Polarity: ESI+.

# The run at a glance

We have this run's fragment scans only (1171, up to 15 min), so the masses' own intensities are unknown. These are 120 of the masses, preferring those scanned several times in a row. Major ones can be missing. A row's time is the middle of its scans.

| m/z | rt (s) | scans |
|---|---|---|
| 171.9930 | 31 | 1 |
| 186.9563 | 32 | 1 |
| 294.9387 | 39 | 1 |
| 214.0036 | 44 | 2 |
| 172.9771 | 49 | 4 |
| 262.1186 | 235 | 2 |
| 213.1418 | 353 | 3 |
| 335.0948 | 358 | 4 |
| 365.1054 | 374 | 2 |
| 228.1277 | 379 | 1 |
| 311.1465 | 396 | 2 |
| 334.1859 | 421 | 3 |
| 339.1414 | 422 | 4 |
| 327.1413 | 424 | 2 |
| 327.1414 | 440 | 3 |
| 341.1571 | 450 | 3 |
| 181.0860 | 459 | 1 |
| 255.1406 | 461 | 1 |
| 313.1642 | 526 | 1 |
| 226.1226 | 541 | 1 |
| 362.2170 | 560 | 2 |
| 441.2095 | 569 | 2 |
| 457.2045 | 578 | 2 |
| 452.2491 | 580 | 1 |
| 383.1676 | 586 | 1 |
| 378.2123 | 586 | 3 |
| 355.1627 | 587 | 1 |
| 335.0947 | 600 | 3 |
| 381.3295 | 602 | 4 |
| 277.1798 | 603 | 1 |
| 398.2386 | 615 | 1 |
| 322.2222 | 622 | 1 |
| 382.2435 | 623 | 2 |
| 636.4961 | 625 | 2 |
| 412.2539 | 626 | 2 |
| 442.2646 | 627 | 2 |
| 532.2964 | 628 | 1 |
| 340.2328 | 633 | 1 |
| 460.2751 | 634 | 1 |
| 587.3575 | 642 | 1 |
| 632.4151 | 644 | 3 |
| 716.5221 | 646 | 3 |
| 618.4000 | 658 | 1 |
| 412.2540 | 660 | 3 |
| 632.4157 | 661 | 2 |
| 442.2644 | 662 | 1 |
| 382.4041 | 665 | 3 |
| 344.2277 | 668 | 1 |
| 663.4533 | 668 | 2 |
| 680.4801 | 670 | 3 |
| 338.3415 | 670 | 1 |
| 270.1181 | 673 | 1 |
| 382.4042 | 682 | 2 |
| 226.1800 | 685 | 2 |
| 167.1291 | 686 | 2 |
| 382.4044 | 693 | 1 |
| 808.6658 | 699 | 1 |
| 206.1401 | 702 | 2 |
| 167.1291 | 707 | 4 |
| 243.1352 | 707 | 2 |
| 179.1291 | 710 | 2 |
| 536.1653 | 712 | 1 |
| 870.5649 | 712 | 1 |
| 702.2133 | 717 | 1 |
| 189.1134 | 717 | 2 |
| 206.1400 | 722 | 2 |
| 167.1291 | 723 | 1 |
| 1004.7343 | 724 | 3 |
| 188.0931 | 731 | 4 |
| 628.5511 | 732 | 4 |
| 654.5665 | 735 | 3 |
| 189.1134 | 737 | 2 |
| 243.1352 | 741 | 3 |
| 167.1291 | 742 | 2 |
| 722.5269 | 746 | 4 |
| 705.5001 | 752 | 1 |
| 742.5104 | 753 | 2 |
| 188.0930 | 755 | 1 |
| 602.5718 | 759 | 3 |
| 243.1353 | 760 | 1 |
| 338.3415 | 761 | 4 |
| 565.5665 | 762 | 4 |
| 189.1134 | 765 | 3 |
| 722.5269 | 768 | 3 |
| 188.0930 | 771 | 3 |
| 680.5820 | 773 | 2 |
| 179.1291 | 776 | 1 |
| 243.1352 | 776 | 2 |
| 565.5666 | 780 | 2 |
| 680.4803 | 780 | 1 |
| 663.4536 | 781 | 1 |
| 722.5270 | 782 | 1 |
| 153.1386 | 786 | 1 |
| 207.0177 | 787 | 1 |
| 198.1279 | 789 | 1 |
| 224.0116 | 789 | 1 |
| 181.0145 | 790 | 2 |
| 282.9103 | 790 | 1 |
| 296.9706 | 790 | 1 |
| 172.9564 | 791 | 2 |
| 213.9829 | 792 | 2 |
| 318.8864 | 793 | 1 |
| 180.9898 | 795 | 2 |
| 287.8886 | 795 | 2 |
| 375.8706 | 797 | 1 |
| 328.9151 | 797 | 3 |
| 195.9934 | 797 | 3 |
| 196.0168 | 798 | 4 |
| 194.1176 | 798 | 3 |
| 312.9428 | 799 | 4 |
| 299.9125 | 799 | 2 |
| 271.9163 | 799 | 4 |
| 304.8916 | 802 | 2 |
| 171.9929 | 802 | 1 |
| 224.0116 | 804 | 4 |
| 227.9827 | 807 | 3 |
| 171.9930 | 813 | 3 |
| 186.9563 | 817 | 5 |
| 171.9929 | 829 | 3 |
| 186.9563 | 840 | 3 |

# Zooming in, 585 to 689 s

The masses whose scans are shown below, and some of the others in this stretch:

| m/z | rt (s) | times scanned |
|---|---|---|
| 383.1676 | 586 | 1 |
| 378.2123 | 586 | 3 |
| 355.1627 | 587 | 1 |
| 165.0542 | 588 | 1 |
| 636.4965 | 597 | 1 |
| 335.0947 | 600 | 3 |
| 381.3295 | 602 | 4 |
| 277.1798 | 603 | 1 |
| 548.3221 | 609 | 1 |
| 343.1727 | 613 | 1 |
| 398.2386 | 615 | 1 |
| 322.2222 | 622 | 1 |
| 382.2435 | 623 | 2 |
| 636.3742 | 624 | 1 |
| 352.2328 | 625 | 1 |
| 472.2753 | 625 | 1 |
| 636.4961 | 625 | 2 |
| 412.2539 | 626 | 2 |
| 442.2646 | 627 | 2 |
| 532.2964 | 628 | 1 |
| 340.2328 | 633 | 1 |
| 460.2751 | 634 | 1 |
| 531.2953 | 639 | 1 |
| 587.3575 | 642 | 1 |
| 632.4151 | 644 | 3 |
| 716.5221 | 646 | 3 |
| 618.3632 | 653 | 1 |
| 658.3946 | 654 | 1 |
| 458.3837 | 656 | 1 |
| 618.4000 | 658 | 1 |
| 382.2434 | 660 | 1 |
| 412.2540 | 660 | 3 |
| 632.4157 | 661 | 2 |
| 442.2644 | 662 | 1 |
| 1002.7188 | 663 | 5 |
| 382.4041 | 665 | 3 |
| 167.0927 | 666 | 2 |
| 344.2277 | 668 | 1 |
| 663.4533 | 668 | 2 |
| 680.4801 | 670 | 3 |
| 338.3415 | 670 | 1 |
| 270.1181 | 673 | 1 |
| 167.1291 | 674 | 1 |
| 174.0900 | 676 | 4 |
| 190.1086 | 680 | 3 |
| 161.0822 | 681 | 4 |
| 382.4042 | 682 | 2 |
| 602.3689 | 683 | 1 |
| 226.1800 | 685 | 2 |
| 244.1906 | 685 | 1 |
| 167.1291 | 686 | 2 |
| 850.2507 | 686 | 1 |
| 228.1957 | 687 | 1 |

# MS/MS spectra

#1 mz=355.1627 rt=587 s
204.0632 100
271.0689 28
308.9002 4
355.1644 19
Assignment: Isoxaben, CCC(C)(CC)c1cc(NC(=O)c2c(OC)cccc2OC)on1; C18H24N2O4, [M+Na]+. No standard was run. Class: Benzene and substituted derivatives.
Structure candidates for C18H24N2O4 [M+Na]+, most likely first: Isoxaben, CCC(C)(CC)c1cc(NC(=O)c2c(OC)cccc2OC)on1 (0.93); something else (0.07)
Annotated peaks: 204.0632 = C9H11NNaO3+; 355.1644 = C18H24N2NaO4+ precursor

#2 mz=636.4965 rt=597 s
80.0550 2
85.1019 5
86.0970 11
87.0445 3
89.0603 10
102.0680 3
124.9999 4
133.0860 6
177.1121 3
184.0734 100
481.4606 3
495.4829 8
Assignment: Composition C34H71NO7P+; not identified further. Class: Glycerophospholipids.
Annotated peaks: 85.1019 = C6H13+; 86.0970 = C5H12N+; 184.0734 = C5H15NO4P+

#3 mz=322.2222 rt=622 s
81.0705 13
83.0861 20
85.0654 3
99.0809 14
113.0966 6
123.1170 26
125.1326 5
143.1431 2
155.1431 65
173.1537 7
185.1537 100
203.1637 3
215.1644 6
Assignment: C15H32NO6+; most likely C15H28O6 as [M+NH4]+. No structure assigned.
Structure candidates for C15H28O6 [M+NH4]+, most likely first: 9-(acetyloxymethoxy)nonoxymethyl acetate, CC(=O)OCOCCCCCCCCCOCOC(C)=O (0.16); something else (0.84)
Annotated peaks: 81.0705 = C6H9+; 83.0861 = C6H11+; 99.0809 = C6H11O+; 113.0966 = C7H13O+; 123.1170 = C9H15+; 125.1326 = C9H17+; 155.1431 = C10H19O+; 173.1537 = C10H21O2+; 185.1537 = C11H21O2+; 215.1644 = C12H23O3+

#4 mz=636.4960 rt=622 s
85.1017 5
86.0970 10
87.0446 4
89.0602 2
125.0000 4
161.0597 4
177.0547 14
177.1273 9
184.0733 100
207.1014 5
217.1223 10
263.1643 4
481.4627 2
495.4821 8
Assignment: Composition C34H71NO7P+; not identified further. Class: Glycerophospholipids.
Annotated peaks: 85.1017 = C6H13+; 86.0970 = C5H12N+; 125.0000 = C2H6O4P+; 177.0547 = C10H9O3+; 177.1273 = C12H17O+; 184.0733 = C5H15NO4P+; 217.1223 = C14H17O2+

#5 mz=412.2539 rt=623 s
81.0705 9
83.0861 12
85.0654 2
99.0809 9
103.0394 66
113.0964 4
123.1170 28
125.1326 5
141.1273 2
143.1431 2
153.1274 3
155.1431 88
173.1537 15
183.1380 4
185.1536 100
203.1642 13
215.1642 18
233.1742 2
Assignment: C18H38NO9+; most likely C18H34O9 as [M+NH4]+. No structure assigned.
Annotated peaks: 81.0705 = C6H9+; 83.0861 = C6H11+; 99.0809 = C6H11O+; 103.0394 = C4H7O3+; 123.1170 = C9H15+; 125.1326 = C9H17+; 155.1431 = C10H19O+; 173.1537 = C10H21O2+; 185.1536 = C11H21O2+; 203.1642 = C11H23O3+; 215.1642 = C12H23O3+

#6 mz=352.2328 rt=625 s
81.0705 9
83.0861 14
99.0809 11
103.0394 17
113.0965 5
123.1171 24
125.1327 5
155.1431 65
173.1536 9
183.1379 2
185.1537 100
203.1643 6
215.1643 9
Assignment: C16H34NO7+; most likely C16H30O7 as [M+NH4]+. No structure assigned. Class: Carboxylic acids and derivatives.
Annotated peaks: 81.0705 = C6H9+; 83.0861 = C6H11+; 99.0809 = C6H11O+; 103.0394 = C4H7O3+; 113.0965 = C7H13O+; 123.1171 = C9H15+; 125.1327 = C9H17+; 155.1431 = C10H19O+; 173.1536 = C10H21O2+; 185.1537 = C11H21O2+; 203.1643 = C11H23O3+; 215.1643 = C12H23O3+

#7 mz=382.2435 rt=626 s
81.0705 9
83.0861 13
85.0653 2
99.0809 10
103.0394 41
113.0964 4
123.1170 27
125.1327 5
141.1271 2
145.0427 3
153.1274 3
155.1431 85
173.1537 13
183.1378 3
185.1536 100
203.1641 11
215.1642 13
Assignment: C17H36NO8+; most likely C17H32O8 as [M+NH4]+. No structure assigned.
Annotated peaks: 81.0705 = C6H9+; 83.0861 = C6H11+; 99.0809 = C6H11O+; 103.0394 = C4H7O3+; 123.1170 = C9H15+; 125.1327 = C9H17+; 155.1431 = C10H19O+; 173.1537 = C10H21O2+; 185.1536 = C11H21O2+; 203.1641 = C11H23O3+; 215.1642 = C12H23O3+

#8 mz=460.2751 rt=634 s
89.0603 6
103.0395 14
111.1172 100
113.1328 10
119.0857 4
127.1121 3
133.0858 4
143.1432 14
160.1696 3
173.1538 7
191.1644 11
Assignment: Composition C19H42NO11+; not identified further. This ion alone may not settle the call.
Annotated peaks: 89.0603 = C4H9O2+; 103.0395 = C4H7O3+; 111.1172 = C8H15+; 113.1328 = C8H17+; 133.0858 = C6H13O3+; 143.1432 = C9H19O+; 173.1538 = C10H21O2+; 191.1644 = C10H23O3+

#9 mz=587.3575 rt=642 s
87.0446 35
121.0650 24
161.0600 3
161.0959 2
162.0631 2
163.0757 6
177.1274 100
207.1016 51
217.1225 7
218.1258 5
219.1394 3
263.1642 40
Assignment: Cc1cc(CCC(=O)OCCOCCOCCOC(=O)CCc2cc(C)c(O)c(C(C)(C)C)c2)cc(C(C)(C)C)c1O; C34H50O8, [M+H]+. No standard was run. Class: Benzene and substituted derivatives.
Structure candidates for C34H50O8 [M+H]+, most likely first: Cc1cc(CCC(=O)OCCOCCOCCOC(=O)CCc2cc(C)c(O)c(C(C)(C)C)c2)cc(C(C)(C)C)c1O (0.92); something else (0.08)
Annotated peaks: 87.0446 = C4H7O2+; 121.0650 = C8H9O+; 163.0757 = C10H11O2+; 177.1274 = C12H17O+ from *Cc1cc(C)c(O)c(C(C)(C)C)c1; 207.1016 = C12H15O3+; 217.1225 = C14H17O2+

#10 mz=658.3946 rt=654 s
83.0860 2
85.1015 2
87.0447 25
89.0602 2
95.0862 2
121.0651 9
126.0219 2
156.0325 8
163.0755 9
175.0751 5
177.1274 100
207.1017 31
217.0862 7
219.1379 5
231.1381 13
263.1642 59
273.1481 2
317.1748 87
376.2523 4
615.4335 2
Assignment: Best ion formula, uncertain: C37H56NO9+.
Annotated peaks: 87.0447 = C4H7O2+; 121.0651 = C8H9O+; 163.0755 = C10H11O2+; 175.0751 = C11H11O2+; 177.1274 = C12H17O+; 207.1017 = C12H15O3+; 217.0862 = C13H13O3+; 219.1379 = C14H19O2+; 231.1381 = C15H19O2+; 263.1642 = C16H23O3+

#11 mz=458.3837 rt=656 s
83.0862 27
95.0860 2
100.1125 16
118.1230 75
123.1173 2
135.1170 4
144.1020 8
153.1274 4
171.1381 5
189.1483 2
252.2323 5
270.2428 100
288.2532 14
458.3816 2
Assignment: C26H52NO5+; most likely C26H51NO5 as [M+H]+. No structure assigned. Class: Fatty Acyls.
Annotated peaks: 83.0862 = C6H11+; 100.1125 = C6H14N+; 118.1230 = C6H16NO+; 135.1170 = C10H15+; 144.1020 = C7H14NO2+; 153.1274 = C10H17O+; 171.1381 = C10H19O2+; 252.2323 = C16H30NO+; 458.3816 = C26H52NO5+ precursor

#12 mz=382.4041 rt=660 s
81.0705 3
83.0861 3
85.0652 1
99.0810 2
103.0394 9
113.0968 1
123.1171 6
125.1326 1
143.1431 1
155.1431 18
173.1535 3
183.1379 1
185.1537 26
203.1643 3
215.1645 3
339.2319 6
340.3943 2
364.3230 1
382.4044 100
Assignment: Best ion formula, uncertain: C25H52NO+.

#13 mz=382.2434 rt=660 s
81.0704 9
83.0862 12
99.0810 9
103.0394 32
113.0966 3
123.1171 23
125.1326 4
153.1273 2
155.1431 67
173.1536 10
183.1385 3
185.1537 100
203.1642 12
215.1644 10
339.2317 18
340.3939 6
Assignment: C17H36NO8+; most likely C17H32O8 as [M+NH4]+. No structure assigned.
Annotated peaks: 81.0704 = C6H9+; 83.0862 = C6H11+; 99.0810 = C6H11O+; 103.0394 = C4H7O3+; 123.1171 = C9H15+; 125.1326 = C9H17+; 155.1431 = C10H19O+; 173.1536 = C10H21O2+; 185.1537 = C11H21O2+; 203.1642 = C11H23O3+; 215.1644 = C12H23O3+

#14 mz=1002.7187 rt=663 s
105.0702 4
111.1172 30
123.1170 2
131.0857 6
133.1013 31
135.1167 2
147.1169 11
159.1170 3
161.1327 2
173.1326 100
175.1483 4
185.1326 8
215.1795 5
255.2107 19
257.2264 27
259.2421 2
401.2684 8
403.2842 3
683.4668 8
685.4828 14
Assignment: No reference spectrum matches. Formula: undetermined. By mass alone: 133.1013 C10H13+, 131.0857 C10H11+, 111.1172 C8H15+.

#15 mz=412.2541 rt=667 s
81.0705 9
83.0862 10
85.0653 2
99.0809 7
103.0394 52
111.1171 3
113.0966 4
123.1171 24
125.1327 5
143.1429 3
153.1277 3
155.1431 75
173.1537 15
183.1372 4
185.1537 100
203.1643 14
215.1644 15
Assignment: C18H38NO9+; most likely C18H34O9 as [M+NH4]+. No structure assigned.
Annotated peaks: 81.0705 = C6H9+; 83.0862 = C6H11+; 99.0809 = C6H11O+; 103.0394 = C4H7O3+; 123.1171 = C9H15+; 125.1327 = C9H17+; 155.1431 = C10H19O+; 173.1537 = C10H21O2+; 185.1537 = C11H21O2+; 203.1643 = C11H23O3+; 215.1644 = C12H23O3+

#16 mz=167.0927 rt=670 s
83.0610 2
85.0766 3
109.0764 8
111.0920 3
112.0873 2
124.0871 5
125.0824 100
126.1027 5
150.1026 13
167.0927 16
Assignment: C7H11N4O+; most likely C7H10N4O as [M+H]+. No structure assigned. Class: Organonitrogen compounds.
Structure candidates for C7H10N4O [M+H]+, most likely first: CC(=O)Nc1nc(C)nc(C)n1 (in silico) (0.06); CC(=O)Nc1nnc(C)c(C)n1 (in silico) (0.05); N-[6-(methylamino)pyrimidin-4-yl]acetamide, CNc1cc(NC(C)=O)ncn1 (0.04); something else (0.85)
Annotated peaks: 109.0764 = C6H9N2+; 124.0871 = C6H10N3+; 125.0824 = C5H9N4+; 167.0927 = C7H11N4O+ precursor

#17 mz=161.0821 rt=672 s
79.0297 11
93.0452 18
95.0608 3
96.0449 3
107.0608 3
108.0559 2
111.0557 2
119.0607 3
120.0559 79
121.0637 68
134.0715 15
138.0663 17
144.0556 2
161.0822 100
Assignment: Composition C8H9N4+; not identified further.
Annotated peaks: 79.0297 = C4H3N2+; 93.0452 = C5H5N2+; 107.0608 = C6H7N2+; 119.0607 = C7H7N2+; 120.0559 = C6H6N3+; 121.0637 = C6H7N3+•; 134.0715 = C7H8N3+; 161.0822 = C8H9N4+ precursor

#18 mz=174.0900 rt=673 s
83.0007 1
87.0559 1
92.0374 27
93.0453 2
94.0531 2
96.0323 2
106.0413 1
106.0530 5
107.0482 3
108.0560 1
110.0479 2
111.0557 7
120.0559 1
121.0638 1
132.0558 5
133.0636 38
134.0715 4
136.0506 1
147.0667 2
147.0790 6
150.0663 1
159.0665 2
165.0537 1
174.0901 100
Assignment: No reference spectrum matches. Formula: undetermined. Losses from the precursor: HCN to 147.0790. By mass alone: 147.0667 C7H7N4+, 134.0715 C7H8N3+, 132.0558 C7H6N3+.

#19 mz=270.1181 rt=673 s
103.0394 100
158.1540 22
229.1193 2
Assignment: Best ion formula, uncertain: C9H20NO8+.
Annotated peaks: 103.0394 = C4H7O3+

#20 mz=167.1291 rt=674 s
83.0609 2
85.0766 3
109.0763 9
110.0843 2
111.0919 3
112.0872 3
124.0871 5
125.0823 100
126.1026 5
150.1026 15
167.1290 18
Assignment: C8H15N4+; most likely C8H14N4 as [M+H]+. No structure assigned.
Annotated peaks: 109.0763 = C6H9N2+; 124.0871 = C6H10N3+; 125.0823 = C5H9N4+; 126.1026 = C6H12N3+; 150.1026 = C8H12N3+; 167.1290 = C8H15N4+ precursor

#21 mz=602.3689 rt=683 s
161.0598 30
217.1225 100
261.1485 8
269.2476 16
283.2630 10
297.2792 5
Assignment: Best ion formula, uncertain: C34H52NO8+.
Annotated peaks: 161.0598 = C10H9O2+; 217.1225 = C14H17O2+; 297.2792 = C19H37O2+

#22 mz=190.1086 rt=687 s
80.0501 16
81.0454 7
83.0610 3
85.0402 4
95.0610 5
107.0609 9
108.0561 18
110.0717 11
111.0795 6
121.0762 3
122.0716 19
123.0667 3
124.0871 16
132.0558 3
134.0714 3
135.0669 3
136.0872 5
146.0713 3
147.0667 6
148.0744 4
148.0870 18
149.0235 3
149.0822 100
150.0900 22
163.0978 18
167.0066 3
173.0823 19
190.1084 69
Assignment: Composition C9H12N5+; not identified further.
Annotated peaks: 80.0501 = C5H6N+; 81.0454 = C4H5N2+; 95.0610 = C5H7N2+; 107.0609 = C6H7N2+; 108.0561 = C5H6N3+; 110.0717 = C5H8N3+; 122.0716 = C6H8N3+; 124.0871 = C6H10N3+; 136.0872 = C7H10N3+; 147.0667 = C7H7N4+; 148.0870 = C8H10N3+; 149.0822 = C7H9N4+; 150.0900 = C7H10N4+•; 163.0978 = C8H11N4+; 173.0823 = C9H9N4+; 190.1084 = C9H12N5+ precursor

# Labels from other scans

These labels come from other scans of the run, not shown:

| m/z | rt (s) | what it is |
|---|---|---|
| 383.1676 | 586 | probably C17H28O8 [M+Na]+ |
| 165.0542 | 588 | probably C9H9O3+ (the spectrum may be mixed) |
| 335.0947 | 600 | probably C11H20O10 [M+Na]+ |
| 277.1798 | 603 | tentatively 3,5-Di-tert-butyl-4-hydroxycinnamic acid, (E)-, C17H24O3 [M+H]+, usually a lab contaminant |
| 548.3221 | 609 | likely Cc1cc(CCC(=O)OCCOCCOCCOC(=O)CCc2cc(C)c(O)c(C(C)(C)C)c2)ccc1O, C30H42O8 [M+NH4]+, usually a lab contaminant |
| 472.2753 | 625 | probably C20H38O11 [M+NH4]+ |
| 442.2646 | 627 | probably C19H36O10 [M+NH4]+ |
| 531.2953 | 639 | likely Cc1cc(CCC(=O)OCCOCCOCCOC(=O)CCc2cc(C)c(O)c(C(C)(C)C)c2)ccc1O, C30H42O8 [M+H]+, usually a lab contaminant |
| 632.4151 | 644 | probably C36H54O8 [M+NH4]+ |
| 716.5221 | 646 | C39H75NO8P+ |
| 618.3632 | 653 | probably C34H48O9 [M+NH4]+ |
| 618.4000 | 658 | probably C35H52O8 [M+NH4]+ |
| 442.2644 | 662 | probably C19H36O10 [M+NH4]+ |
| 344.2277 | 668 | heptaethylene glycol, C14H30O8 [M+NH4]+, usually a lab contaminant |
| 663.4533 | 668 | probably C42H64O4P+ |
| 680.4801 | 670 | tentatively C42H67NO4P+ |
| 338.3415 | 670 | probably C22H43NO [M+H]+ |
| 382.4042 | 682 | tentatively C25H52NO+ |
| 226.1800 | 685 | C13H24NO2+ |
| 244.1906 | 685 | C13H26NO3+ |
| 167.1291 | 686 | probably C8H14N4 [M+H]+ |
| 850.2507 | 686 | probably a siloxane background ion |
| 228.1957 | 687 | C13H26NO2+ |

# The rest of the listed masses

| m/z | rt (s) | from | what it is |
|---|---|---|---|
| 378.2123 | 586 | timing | probably [M+NH4]+ of the molecule that gives 383.1676 (C17H28O8) |
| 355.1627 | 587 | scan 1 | Isoxaben, C18H24N2O4 [M+Na]+ |
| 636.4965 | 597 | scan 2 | C34H71NO7P+ |
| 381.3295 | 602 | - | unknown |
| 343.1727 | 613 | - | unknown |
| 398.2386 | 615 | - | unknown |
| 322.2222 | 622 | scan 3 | probably C15H28O6 [M+NH4]+ |
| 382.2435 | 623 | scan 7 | probably C17H32O8 [M+NH4]+ |
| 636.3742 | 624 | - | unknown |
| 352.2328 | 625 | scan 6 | probably C16H30O7 [M+NH4]+ |
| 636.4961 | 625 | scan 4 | C34H71NO7P+ |
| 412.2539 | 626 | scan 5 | probably C18H34O9 [M+NH4]+ |
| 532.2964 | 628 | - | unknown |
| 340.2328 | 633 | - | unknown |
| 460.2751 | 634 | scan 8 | probably C19H42NO11+ |
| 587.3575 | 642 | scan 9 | Cc1cc(CCC(=O)OCCOCCOCCOC(=O)CCc2cc(C)c(O)c(C(C)(C)C)c2)cc(C(C)(C)C)c1O, C34H50O8 [M+H]+, usually a lab contaminant |
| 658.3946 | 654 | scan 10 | tentatively C37H56NO9+ |
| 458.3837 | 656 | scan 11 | probably C26H51NO5 [M+H]+ |
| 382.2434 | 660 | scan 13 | probably C17H32O8 [M+NH4]+ |
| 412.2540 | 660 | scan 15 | probably C18H34O9 [M+NH4]+ |
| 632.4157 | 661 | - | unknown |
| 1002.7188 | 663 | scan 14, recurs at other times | unknown (perhaps background, or a peak's tail) |
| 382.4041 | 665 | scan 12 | tentatively C25H52NO+ |
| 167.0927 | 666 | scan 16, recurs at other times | probably C7H10N4O [M+H]+ (perhaps background, or a peak's tail) |
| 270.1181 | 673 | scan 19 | tentatively C9H20NO8+ |
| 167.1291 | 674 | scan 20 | probably C8H14N4 [M+H]+ |
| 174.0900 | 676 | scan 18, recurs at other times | unknown (perhaps background, or a peak's tail) |
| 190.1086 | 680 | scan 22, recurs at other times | C9H12N5+ (perhaps background, or a peak's tail) |
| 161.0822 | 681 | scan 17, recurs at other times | C8H9N4+ (perhaps background, or a peak's tail) |
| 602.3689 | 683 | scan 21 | tentatively C34H52NO8+ |

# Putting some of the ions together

- At 586 s, 2 masses probably come from one molecule, C17H28O8: 383.1676 [M+Na]+ and 378.2123 [M+NH4]+.